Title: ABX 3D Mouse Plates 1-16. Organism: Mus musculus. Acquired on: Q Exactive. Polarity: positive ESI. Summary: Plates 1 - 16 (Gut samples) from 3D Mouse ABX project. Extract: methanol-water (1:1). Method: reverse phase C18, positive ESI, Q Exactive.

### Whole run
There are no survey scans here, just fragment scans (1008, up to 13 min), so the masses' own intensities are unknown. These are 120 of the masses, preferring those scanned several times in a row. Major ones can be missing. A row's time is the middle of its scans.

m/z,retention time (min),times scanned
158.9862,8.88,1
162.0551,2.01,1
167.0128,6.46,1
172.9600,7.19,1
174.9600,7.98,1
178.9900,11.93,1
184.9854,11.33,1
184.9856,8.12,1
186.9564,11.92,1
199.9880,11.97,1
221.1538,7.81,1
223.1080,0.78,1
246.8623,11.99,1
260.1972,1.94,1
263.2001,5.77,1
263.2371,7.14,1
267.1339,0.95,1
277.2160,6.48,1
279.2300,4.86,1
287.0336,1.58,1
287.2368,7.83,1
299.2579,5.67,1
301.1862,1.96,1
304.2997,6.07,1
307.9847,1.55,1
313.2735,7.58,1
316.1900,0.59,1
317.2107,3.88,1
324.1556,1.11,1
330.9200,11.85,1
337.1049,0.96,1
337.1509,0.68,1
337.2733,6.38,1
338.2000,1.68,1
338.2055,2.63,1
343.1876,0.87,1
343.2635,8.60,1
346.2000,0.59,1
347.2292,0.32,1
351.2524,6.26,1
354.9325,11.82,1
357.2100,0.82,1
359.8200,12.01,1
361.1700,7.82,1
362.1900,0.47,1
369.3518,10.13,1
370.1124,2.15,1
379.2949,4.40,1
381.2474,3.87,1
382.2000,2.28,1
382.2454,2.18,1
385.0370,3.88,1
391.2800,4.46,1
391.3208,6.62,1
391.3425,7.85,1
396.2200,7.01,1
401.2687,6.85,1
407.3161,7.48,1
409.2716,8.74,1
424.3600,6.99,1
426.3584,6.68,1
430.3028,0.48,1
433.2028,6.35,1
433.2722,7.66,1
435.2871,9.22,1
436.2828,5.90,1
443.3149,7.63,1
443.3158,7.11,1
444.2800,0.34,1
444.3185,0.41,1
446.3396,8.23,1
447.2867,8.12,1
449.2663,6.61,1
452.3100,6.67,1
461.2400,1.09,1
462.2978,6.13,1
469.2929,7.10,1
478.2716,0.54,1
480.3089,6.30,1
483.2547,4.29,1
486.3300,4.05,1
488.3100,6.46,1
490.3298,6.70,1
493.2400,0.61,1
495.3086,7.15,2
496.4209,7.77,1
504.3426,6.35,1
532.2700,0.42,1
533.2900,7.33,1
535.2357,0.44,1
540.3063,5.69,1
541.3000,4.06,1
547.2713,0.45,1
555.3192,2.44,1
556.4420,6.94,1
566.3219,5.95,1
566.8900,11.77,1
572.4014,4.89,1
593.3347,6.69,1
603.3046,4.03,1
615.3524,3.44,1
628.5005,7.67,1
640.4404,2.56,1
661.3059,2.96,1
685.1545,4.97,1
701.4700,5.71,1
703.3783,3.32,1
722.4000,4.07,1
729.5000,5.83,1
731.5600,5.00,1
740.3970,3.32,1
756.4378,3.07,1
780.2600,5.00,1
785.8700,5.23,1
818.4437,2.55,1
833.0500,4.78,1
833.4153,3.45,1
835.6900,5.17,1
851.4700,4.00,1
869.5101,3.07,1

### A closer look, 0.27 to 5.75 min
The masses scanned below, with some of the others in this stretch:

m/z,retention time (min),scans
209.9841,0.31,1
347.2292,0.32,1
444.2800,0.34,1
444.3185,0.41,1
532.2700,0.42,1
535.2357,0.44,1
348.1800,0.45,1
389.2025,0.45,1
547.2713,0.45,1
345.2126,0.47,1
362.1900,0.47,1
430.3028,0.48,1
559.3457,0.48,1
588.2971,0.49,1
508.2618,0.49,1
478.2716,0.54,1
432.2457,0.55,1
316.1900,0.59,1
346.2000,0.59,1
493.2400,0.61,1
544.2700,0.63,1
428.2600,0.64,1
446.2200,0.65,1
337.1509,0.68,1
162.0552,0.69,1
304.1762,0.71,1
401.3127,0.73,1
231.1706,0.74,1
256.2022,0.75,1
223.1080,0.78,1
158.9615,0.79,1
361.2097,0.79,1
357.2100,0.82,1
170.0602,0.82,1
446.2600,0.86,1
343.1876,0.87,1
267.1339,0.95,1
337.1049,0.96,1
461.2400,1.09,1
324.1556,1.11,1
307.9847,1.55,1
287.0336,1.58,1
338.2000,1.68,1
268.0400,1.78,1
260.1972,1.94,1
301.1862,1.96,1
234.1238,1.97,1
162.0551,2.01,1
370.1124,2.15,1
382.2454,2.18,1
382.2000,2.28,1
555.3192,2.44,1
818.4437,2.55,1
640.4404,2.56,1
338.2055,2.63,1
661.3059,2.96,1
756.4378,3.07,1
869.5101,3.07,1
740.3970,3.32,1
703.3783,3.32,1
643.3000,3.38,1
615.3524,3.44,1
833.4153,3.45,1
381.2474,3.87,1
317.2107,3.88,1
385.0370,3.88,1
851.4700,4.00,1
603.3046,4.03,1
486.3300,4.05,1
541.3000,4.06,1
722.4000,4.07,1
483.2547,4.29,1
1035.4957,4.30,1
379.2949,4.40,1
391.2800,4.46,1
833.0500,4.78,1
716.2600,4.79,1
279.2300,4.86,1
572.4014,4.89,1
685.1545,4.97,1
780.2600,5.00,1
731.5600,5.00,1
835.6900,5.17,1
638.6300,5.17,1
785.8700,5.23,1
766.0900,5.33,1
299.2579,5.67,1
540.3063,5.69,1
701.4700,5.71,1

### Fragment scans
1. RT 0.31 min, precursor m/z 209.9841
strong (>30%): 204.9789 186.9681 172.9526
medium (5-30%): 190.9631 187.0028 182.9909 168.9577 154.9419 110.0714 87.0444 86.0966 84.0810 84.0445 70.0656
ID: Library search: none. No confident formula.

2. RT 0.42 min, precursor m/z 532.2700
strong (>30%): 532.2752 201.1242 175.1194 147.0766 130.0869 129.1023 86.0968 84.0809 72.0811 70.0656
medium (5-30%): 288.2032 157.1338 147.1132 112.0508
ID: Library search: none. No confident formula. Small ions: 157.1338 C8H17N2O+, 147.1132 C6H15N2O2+, 147.0766 C5H11N2O3+, 130.0869 C6H12NO2+, 129.1023 C6H13N2O+, 112.0508 C4H6N3O+, 86.0968 C5H12N+, 84.0809 C5H10N+, 72.0811 C4H10N+, 70.0656 C4H8N+.

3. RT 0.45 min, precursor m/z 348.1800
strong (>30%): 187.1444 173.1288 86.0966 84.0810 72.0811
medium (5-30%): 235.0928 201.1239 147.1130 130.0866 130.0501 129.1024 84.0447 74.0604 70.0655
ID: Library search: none. No confident formula. Small ions: 173.1288 C8H17N2O2+, 147.1130 C6H15N2O2+, 130.0866 C6H12NO2+, 130.0501 C5H8NO3+, 129.1024 C6H13N2O+, 86.0966 C5H12N+, 84.0810 C5H10N+, 84.0447 C4H6NO+, 74.0604 C3H8NO+, 72.0811 C4H10N+, 70.0655 C4H8N+.

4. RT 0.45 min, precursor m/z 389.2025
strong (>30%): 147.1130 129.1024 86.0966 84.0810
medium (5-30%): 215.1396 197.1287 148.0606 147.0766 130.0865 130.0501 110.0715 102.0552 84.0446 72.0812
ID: Likely formula C16H28N4O7 ([M+H]+, ion C16H29N4O7+). A better scan would help confirm this.
Possible structures for C16H28N4O7 [M+H]+ (probability): Ile-Gln-Glu, CCC(C)C(N)C(=O)NC(CCC(N)=O)C(=O)NC(CCC(=O)O)C(=O)O (5%); Leu-Gln-Glu, CC(C)CC(N)C(=O)NC(CCC(N)=O)C(=O)NC(CCC(=O)O)C(=O)O (4%); Ile-Glu-Gln, CCC(C)C(N)C(=O)NC(CCC(=O)O)C(=O)NC(CCC(N)=O)C(=O)O (3%); none of these (88%)
Fragment ions: 72.0812: C4H10N+; 84.0446: C4H6NO+; 84.0810: C5H10N+; 86.0966: C5H12N+; 102.0552: C4H8NO2+; 110.0715: C5H8N3+; 129.1024: C6H13N2O+; 130.0501: C5H8NO3+; 130.0865: C6H12NO2+; 147.0766: C5H11N2O3+; 147.1130: C6H15N2O2+; 148.0606: C5H10NO4+; 197.1287: C10H17N2O2+; 215.1396: C10H19N2O3+

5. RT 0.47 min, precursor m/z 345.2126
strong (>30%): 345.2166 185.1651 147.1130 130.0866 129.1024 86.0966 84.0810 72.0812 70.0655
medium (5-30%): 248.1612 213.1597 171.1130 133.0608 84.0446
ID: Likely formula C15H28N4O5 ([M+H]+, ion C15H29N4O5+).
Fragment ions: 70.0655: C4H8N+; 72.0812: C4H10N+; 84.0446: C4H6NO+; 84.0810: C5H10N+; 86.0966: C5H12N+; 129.1024: C6H13N2O+; 130.0866: C6H12NO2+; 133.0608: C4H9N2O3+; 147.1130: C6H15N2O2+; 171.1130: C8H15N2O2+; 185.1651: C10H21N2O+; 213.1597: C11H21N2O2+; 248.1612: C10H22N3O4+ (C5H7NO lost); 345.2166: precursor

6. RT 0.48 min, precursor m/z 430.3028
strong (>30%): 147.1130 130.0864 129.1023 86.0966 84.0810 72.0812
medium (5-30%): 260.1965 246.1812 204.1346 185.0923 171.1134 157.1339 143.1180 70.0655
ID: Tentatively CCC(C)C(N)C(=O)NC(C(=O)NC(C)C(=O)NC(CCCCN)C(=O)O)C(C)C or a related isomer (C20H39N5O5, [M+H]+). Class: Polypeptides.
Fragment ions: 70.0655: C4H8N+; 72.0812: C4H10N+; 84.0810: C5H10N+; 86.0966: C5H12N+; 129.1023: C6H13N2O+; 130.0864: C6H12NO2+; 143.1180: C7H15N2O+; 147.1130: C6H15N2O2+; 157.1339: C8H17N2O+; 171.1134: C8H15N2O2+; 185.0923: C8H13N2O3+; 204.1346: C8H18N3O3+; 246.1812: C11H24N3O3+; 260.1965: C12H26N3O3+

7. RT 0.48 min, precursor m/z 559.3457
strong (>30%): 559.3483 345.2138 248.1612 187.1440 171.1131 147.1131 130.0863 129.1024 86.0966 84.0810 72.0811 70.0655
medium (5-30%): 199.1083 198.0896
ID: Likely formula C25H46N6O8 ([M+H]+, ion C25H47N6O8+). Class: Polypeptides.
Fragment ions: 70.0655: C4H8N+; 72.0811: C4H10N+; 84.0810: C5H10N+; 86.0966: C5H12N+; 129.1024: C6H13N2O+; 130.0863: C6H12NO2+; 147.1131: C6H15N2O2+; 171.1131: C8H15N2O2+; 187.1440: C9H19N2O2+; 199.1083: C9H15N2O3+; 248.1612: C10H22N3O4+; 345.2138: C15H29N4O5+; 559.3483: precursor

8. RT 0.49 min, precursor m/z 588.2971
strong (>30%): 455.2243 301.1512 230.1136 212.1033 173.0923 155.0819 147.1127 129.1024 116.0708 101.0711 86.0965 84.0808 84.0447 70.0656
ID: Likely formula C24H41N7O10 ([M+H]+, ion C24H42N7O10+).
Fragment ions: 70.0656: C4H8N+; 84.0447: C4H6NO+; 84.0808: C5H10N+; 86.0965: C5H12N+; 101.0711: C4H9N2O+; 116.0708: C5H10NO2+; 129.1024: C6H13N2O+; 147.1127: C6H15N2O2+; 155.0819: C7H11N2O2+; 173.0923: C7H13N2O3+; 212.1033: C9H14N3O3+; 230.1136: C9H16N3O4+; 301.1512: C12H21N4O5+; 455.2243: C19H31N6O7+

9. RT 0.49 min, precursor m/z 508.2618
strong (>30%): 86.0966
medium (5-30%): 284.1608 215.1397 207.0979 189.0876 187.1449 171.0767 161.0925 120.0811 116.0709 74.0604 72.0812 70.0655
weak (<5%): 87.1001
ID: Likely formula C20H37N5O10 ([M+H]+, ion C20H38N5O10+).
Fragment ions: 70.0655: C4H8N+; 72.0812: C4H10N+; 74.0604: C3H8NO+; 86.0966: C5H12N+; 116.0709: C5H10NO2+; 120.0811: C8H10N+; 161.0925: C6H13N2O3+; 171.0767: C7H11N2O3+; 187.1449: C9H19N2O2+; 189.0876: C7H13N2O4+; 207.0979: C7H15N2O5+; 215.1397: C10H19N2O3+; 284.1608: C13H22N3O4+

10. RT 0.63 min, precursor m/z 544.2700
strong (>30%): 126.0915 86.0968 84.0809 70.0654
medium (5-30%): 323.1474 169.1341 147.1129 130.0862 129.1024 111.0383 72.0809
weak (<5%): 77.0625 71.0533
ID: Best ion formula, uncertain: C26H43NO9P+. The call may need more than this one scan.
Fragment ions: 70.0654: C4H8N+; 72.0809: C4H10N+; 84.0809: C5H10N+; 86.0968: C5H12N+; 126.0915: C7H12NO+; 130.0862: C6H12NO2+

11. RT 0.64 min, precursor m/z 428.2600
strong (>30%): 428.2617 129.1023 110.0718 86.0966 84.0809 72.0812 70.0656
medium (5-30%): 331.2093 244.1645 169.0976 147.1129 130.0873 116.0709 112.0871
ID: Likely formula C18H33N7O5 ([M+H]+, ion C18H34N7O5+).
Possible structures for C18H33N7O5 [M+H]+ (probability): CC(C)C(N)C(=O)NCC(=O)NC(CCCNC(=N)N)C(=O)N1CCCC1C(=O)O (in silico) (10%); none of these (90%)
Fragment ions: 70.0656: C4H8N+; 72.0812: C4H10N+; 84.0809: C5H10N+; 86.0966: C5H12N+; 110.0718: C5H8N3+; 112.0871: C5H10N3+; 116.0709: C5H10NO2+; 129.1023: C6H13N2O+; 130.0873: C6H12NO2+; 147.1129: C6H15N2O2+; 169.0976: C8H13N2O2+; 331.2093: C13H27N6O4+ (C5H7NO lost); 428.2617: precursor

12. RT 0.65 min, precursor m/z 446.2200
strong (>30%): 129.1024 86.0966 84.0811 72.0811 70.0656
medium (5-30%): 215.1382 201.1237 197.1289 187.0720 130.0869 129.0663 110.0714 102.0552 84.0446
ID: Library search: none. No confident formula. Small ions: 130.0869 C6H12NO2+, 129.1024 C6H13N2O+, 129.0663 C5H9N2O2+, 110.0714 C5H8N3+, 102.0552 C4H8NO2+, 86.0966 C5H12N+, 84.0811 C5H10N+, 84.0446 C4H6NO+, 72.0811 C4H10N+, 70.0656 C4H8N+.

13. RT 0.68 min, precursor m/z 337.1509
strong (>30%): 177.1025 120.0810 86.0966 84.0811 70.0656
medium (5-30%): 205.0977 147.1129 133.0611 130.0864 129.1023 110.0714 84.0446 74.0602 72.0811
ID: Tentatively NCC(=O)NC(Cc1ccccc1)C(=O)NCC(=O)NCC(=O)O or a related isomer (C15H20N4O5, [M+H]+). Class: Polypeptides.
Fragment ions: 70.0656: C4H8N+; 72.0811: C4H10N+; 74.0602: C3H8NO+; 84.0446: C4H6NO+; 84.0811: C5H10N+; 86.0966: C5H12N+; 110.0714: C5H8N3+; 120.0810: C8H10N+; 129.1023: C6H13N2O+; 130.0864: C6H12NO2+; 133.0611: C4H9N2O3+; 147.1129: C6H15N2O2+; 177.1025: C10H13N2O+; 205.0977: C11H13N2O2+

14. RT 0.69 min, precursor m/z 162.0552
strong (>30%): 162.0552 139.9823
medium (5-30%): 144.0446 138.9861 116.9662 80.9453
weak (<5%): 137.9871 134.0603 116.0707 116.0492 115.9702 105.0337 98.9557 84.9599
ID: Likely formula C9H7NO2 ([M+H]+, ion C9H8NO2+).

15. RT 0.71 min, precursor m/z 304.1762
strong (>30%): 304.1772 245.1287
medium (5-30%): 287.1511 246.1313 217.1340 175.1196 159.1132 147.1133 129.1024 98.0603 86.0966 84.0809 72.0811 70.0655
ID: Likely N=C(N)NCCCC1NC(=O)C(Cc2ccccc2)NC1=O or a close isomer (C15H21N5O2, [M+H]+). Class: Carboxylic acids and derivatives.
Fragment ions: 70.0655: C4H8N+; 72.0811: C4H10N+; 84.0809: C5H10N+; 86.0966: C5H12N+; 98.0603: C5H8NO+; 129.1024: C6H13N2O+; 147.1133: C6H15N2O2+; 159.1132: C7H15N2O2+; 175.1196: C6H15N4O2+; 217.1340: C13H17N2O+ (C2H5N3O lost); 245.1287: C14H17N2O2+ (CH5N3 lost); 287.1511: C15H19N4O2+ (NH3 lost); 304.1772: precursor

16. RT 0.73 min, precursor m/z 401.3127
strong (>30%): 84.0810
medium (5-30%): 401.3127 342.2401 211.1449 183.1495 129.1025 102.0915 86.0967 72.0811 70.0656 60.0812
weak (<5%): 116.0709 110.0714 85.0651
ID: Best ion formula, uncertain: C20H41N4O4+.
Fragment ions: 60.0812: C3H10N+; 70.0656: C4H8N+; 72.0811: C4H10N+; 84.0810: C5H10N+; 85.0651: C5H9O+; 86.0967: C5H12N+; 102.0915: C5H12NO+; 129.1025: C6H13N2O+; 183.1495: C10H19N2O+; 211.1449: C11H19N2O2+; 342.2401: C17H32N3O4+ (C3H9N lost); 401.3127: precursor

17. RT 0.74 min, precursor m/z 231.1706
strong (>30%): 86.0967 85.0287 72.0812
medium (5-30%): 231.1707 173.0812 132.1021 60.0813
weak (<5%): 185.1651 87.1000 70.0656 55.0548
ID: Tentatively ValylIsoleucine, CCC(C)C(NC(=O)C(N)C(C)C)C(=O)O or a related isomer (C11H22N2O3, [M+H]+). Class: Carboxylic acids and derivatives.
Fragment ions: 55.0548: C4H7+; 60.0813: C3H10N+; 70.0656: C4H8N+; 72.0812: C4H10N+; 85.0287: C4H5O2+; 86.0967: C5H12N+; 132.1021: C6H14NO2+ (C5H9NO lost); 185.1651: C10H21N2O+ (CH2O2 lost); 231.1707: precursor

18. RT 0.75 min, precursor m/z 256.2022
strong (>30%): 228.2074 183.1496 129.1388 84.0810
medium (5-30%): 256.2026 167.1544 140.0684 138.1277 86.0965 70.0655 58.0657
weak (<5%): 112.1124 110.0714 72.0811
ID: Best ion formula, uncertain: C13H26N3O2+.
Fragment ions: 58.0657: C3H8N+; 70.0655: C4H8N+; 72.0811: C4H10N+; 84.0810: C5H10N+; 86.0965: C5H12N+; 110.0714: C5H8N3+; 112.1124: C7H14N+; 129.1388: C7H17N2+; 138.1277: C9H16N+; 167.1544: C10H19N2+ (C3H7NO2 lost); 183.1496: C10H19N2O+ (C3H7NO lost); 228.2074: C12H26N3O+ (CO lost); 256.2026: precursor

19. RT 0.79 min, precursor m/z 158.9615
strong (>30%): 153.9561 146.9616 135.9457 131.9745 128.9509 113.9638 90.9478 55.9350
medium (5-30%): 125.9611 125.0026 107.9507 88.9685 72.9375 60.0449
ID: Reads as salt cluster ion.

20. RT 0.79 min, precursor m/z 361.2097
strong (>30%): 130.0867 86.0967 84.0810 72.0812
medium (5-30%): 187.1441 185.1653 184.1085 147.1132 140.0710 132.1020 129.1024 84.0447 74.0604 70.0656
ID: Tentatively Gln-Thr-Leu, CC(C)CC(NC(=O)C(NC(=O)C(N)CCC(N)=O)C(C)O)C(=O)O or a related isomer (C15H28N4O6, [M+H]+).
Possible structures for C15H28N4O6 [M+H]+ (probability): Gln-Thr-Leu, CC(C)CC(NC(=O)C(NC(=O)C(N)CCC(N)=O)C(C)O)C(=O)O (30%); Gln-Thr-Ile, CCC(C)C(NC(=O)C(NC(=O)C(N)CCC(N)=O)C(C)O)C(=O)O (11%); none of these (59%)
Fragment ions: 70.0656: C4H8N+; 72.0812: C4H10N+; 74.0604: C3H8NO+; 84.0447: C4H6NO+; 84.0810: C5H10N+; 86.0967: C5H12N+; 129.1024: C6H13N2O+; 130.0867: C6H12NO2+; 132.1020: C6H14NO2+; 140.0710: C7H10NO2+; 147.1132: C6H15N2O2+; 184.1085: C8H14N3O2+; 185.1653: C10H21N2O+; 187.1441: C9H19N2O2+

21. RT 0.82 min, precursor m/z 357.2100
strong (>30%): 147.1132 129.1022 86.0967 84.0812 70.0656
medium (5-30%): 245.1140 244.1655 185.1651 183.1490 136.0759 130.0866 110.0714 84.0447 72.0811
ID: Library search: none. No confident formula. Small ions: 147.1132 C6H15N2O2+, 136.0759 C8H10NO+, 130.0866 C6H12NO2+, 129.1022 C6H13N2O+, 110.0714 C5H8N3+, 86.0967 C5H12N+, 84.0812 C5H10N+, 84.0447 C4H6NO+, 72.0811 C4H10N+, 70.0656 C4H8N+.

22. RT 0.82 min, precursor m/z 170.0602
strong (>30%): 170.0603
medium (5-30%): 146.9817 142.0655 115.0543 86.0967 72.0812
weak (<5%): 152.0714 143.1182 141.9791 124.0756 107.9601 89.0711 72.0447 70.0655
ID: Composition C11H8NO+; not identified further.

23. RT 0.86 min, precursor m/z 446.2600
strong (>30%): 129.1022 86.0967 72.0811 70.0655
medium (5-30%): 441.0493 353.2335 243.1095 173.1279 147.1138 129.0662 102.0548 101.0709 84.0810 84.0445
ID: Likely formula C19H35N5O7 ([M+H]+, ion C19H36N5O7+). A better scan would help confirm this.
Possible structures for C19H35N5O7 [M+H]+ (probability): CC(C)CC(NC(=O)C(CO)NC(=O)C(CCC(N)=O)NC(=O)C(N)C(C)C)C(=O)O (in silico) (8%); CCC(C)C(NC(=O)C(CO)NC(=O)C(CCC(N)=O)NC(=O)C(N)C(C)C)C(=O)O (in silico) (4%); none of these (88%)
Fragment ions: 70.0655: C4H8N+; 72.0811: C4H10N+; 84.0445: C4H6NO+; 84.0810: C5H10N+; 86.0967: C5H12N+; 101.0709: C4H9N2O+; 102.0548: C4H8NO2+; 129.0662: C5H9N2O2+; 129.1022: C6H13N2O+; 147.1138: C6H15N2O2+; 173.1279: C8H17N2O2+; 243.1095: C9H15N4O4+

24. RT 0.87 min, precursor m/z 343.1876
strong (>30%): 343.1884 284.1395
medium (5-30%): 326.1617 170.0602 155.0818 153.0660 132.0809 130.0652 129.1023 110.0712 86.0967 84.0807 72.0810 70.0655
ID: Tentatively NC(N)=NCCCC1NC(=O)C(Cc2c[nH]c3ccccc23)NC1=O or a related isomer (C17H22N6O2, [M+H]+). Class: Indoles and derivatives.
Fragment ions: 70.0655: C4H8N+; 72.0810: C4H10N+; 84.0807: C5H10N+; 86.0967: C5H12N+; 110.0712: C5H8N3+; 129.1023: C6H13N2O+; 130.0652: C9H8N+; 132.0809: C9H10N+; 153.0660: C7H9N2O2+; 155.0818: C7H11N2O2+; 170.0602: C11H8NO+; 284.1395: C16H18N3O2+ (CH5N3 lost); 326.1617: C17H20N5O2+ (NH3 lost); 343.1884: precursor

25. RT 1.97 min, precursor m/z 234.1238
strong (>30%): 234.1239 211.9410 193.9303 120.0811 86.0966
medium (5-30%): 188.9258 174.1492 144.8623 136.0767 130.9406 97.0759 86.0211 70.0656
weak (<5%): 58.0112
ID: Best ion formula, uncertain: C12H16N3O2+.

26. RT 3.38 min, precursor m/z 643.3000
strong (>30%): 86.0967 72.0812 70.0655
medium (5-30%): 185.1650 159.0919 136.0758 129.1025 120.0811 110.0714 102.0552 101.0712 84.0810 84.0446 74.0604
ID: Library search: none. No confident formula. Small ions: 159.0919 C10H11N2+, 136.0758 C8H10NO+, 129.1025 C6H13N2O+, 120.0811 C8H10N+, 110.0714 C5H8N3+, 102.0552 C4H8NO2+, 101.0712 C4H9N2O+, 86.0967 C5H12N+, 84.0810 C5H10N+, 84.0446 C4H6NO+, 74.0604 C3H8NO+, 72.0812 C4H10N+, 70.0655 C4H8N+.

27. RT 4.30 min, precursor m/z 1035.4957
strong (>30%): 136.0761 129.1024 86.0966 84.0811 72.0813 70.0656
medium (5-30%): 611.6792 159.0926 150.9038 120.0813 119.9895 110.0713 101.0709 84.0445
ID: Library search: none. No confident formula. Small ions: 159.0926 C10H11N2+, 136.0761 C8H10NO+, 129.1024 C6H13N2O+, 120.0813 C8H10N+, 110.0713 C5H8N3+, 101.0709 C4H9N2O+, 86.0966 C5H12N+, 84.0811 C5H10N+, 84.0445 C4H6NO+, 72.0813 C4H10N+, 70.0656 C4H8N+.

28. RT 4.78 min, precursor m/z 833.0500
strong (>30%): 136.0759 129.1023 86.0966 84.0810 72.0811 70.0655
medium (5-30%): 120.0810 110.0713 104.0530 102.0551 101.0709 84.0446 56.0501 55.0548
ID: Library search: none. No confident formula. Small ions: 136.0759 C8H10NO+, 129.1023 C6H13N2O+, 120.0810 C8H10N+, 110.0713 C5H8N3+, 102.0551 C4H8NO2+, 101.0709 C4H9N2O+, 86.0966 C5H12N+, 84.0810 C5H10N+, 84.0446 C4H6NO+, 72.0811 C4H10N+, 70.0655 C4H8N+, 56.0501 C3H6N+, 55.0548 C4H7+.

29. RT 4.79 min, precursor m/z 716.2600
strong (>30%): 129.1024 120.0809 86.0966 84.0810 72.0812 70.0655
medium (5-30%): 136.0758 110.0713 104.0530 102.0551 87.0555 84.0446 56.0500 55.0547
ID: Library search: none. Formula candidates: C41H38N3O9+, score 0.11. Small ions: 136.0758 C8H10NO+, 129.1024 C6H13N2O+, 120.0809 C8H10N+, 110.0713 C5H8N3+, 102.0551 C4H8NO2+, 87.0555 C3H7N2O+, 86.0966 C5H12N+, 84.0810 C5H10N+, 84.0446 C4H6NO+, 72.0812 C4H10N+, 70.0655 C4H8N+, 56.0500 C3H6N+, 55.0547 C4H7+.

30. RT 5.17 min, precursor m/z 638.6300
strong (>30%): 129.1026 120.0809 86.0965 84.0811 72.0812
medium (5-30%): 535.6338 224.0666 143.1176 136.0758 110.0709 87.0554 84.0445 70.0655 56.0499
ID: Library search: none. No confident formula. Small ions: 136.0758 C8H10NO+, 129.1026 C6H13N2O+, 120.0809 C8H10N+, 110.0709 C5H8N3+, 87.0554 C3H7N2O+, 86.0965 C5H12N+, 84.0811 C5H10N+, 84.0445 C4H6NO+, 72.0812 C4H10N+, 70.0655 C4H8N+, 56.0499 C3H6N+.

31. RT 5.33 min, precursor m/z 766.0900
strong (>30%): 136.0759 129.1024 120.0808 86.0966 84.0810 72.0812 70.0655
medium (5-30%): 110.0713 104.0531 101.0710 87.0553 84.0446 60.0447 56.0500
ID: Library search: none. No confident formula. Small ions: 136.0759 C8H10NO+, 129.1024 C6H13N2O+, 120.0808 C8H10N+, 110.0713 C5H8N3+, 101.0710 C4H9N2O+, 87.0553 C3H7N2O+, 86.0966 C5H12N+, 84.0810 C5H10N+, 84.0446 C4H6NO+, 72.0812 C4H10N+, 70.0655 C4H8N+, 60.0447 C2H6NO+, 56.0500 C3H6N+.

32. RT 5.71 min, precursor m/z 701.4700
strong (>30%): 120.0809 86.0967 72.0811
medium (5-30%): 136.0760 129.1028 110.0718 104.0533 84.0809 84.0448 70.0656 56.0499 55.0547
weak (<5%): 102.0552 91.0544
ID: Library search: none. Formula candidates: C35H65N4O10+, score 0.29. Small ions: 136.0760 C8H10NO+, 129.1028 C6H13N2O+, 120.0809 C8H10N+, 86.0967 C5H12N+, 84.0809 C5H10N+, 84.0448 C4H6NO+, 72.0811 C4H10N+, 70.0656 C4H8N+, 56.0499 C3H6N+, 55.0547 C4H7+.

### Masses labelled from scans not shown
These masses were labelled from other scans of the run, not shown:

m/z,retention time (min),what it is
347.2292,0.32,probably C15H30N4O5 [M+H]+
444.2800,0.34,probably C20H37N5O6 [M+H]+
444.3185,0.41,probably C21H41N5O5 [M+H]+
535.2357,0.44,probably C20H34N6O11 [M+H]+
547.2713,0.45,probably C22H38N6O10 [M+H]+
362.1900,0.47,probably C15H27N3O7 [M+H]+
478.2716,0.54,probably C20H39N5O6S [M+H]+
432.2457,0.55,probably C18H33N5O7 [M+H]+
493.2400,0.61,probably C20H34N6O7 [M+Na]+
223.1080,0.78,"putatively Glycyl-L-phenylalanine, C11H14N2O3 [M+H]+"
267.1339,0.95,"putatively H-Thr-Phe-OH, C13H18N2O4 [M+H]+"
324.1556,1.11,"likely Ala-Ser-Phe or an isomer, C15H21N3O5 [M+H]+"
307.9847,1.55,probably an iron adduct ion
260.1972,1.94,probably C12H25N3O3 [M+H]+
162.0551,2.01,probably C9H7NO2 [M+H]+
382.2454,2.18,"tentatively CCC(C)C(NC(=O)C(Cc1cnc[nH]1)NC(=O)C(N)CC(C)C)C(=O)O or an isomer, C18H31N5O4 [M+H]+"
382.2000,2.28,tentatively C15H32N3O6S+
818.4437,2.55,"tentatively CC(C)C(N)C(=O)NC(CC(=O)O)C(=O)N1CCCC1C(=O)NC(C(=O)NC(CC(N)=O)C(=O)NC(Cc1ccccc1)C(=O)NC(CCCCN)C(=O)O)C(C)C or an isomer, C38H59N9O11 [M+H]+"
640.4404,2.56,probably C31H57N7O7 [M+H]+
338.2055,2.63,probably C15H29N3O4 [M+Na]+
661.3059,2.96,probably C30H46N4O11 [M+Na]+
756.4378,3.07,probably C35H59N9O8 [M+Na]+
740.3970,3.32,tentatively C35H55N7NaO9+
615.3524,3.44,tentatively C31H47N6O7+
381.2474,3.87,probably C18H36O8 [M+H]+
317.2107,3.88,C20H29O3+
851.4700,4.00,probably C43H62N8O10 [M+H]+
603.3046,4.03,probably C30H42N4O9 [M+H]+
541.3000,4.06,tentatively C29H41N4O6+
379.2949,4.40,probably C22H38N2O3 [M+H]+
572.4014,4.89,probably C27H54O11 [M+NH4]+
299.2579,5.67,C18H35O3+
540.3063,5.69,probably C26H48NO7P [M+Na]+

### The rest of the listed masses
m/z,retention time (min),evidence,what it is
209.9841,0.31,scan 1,no label
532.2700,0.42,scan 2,no label
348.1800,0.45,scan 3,no label
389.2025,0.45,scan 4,probably C16H28N4O7 [M+H]+
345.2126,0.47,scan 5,probably C15H28N4O5 [M+H]+
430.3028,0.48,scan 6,"tentatively CCC(C)C(N)C(=O)NC(C(=O)NC(C)C(=O)NC(CCCCN)C(=O)O)C(C)C or an isomer, C20H39N5O5 [M+H]+"
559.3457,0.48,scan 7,probably C25H46N6O8 [M+H]+
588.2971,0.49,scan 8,probably C24H41N7O10 [M+H]+
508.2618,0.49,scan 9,probably C20H37N5O10 [M+H]+
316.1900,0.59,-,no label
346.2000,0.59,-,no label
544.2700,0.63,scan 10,tentatively C26H43NO9P+
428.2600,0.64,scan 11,probably C18H33N7O5 [M+H]+
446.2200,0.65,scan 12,no label
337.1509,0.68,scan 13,"tentatively NCC(=O)NC(Cc1ccccc1)C(=O)NCC(=O)NCC(=O)O or an isomer, C15H20N4O5 [M+H]+"
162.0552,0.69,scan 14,probably C9H7NO2 [M+H]+
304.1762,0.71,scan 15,"likely N=C(N)NCCCC1NC(=O)C(Cc2ccccc2)NC1=O or an isomer, C15H21N5O2 [M+H]+"
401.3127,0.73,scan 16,tentatively C20H41N4O4+
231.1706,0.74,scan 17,"tentatively ValylIsoleucine or an isomer, C11H22N2O3 [M+H]+"
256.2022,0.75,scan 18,tentatively C13H26N3O2+
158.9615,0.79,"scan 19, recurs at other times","probably a salt cluster ion (perhaps background, or a peak's tail)"
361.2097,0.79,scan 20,"tentatively Gln-Thr-Leu or an isomer, C15H28N4O6 [M+H]+"
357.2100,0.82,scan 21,no label
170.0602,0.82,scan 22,probably C11H8NO+
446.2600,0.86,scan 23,probably C19H35N5O7 [M+H]+
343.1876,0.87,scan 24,"tentatively NC(N)=NCCCC1NC(=O)C(Cc2c[nH]c3ccccc23)NC1=O or an isomer, C17H22N6O2 [M+H]+"
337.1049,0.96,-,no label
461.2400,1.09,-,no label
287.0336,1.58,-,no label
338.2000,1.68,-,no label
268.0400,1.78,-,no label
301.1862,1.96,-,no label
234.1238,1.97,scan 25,tentatively C12H16N3O2+
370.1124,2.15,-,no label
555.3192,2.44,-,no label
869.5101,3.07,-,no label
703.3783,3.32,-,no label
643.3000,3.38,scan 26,no label
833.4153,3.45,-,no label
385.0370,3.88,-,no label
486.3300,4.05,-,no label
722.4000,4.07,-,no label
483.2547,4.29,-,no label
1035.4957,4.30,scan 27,no label
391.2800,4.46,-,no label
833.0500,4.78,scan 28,no label
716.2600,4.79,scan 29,no label
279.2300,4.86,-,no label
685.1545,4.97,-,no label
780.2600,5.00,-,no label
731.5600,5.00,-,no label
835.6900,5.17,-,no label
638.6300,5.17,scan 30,no label
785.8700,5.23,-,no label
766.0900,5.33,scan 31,no label
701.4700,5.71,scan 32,no label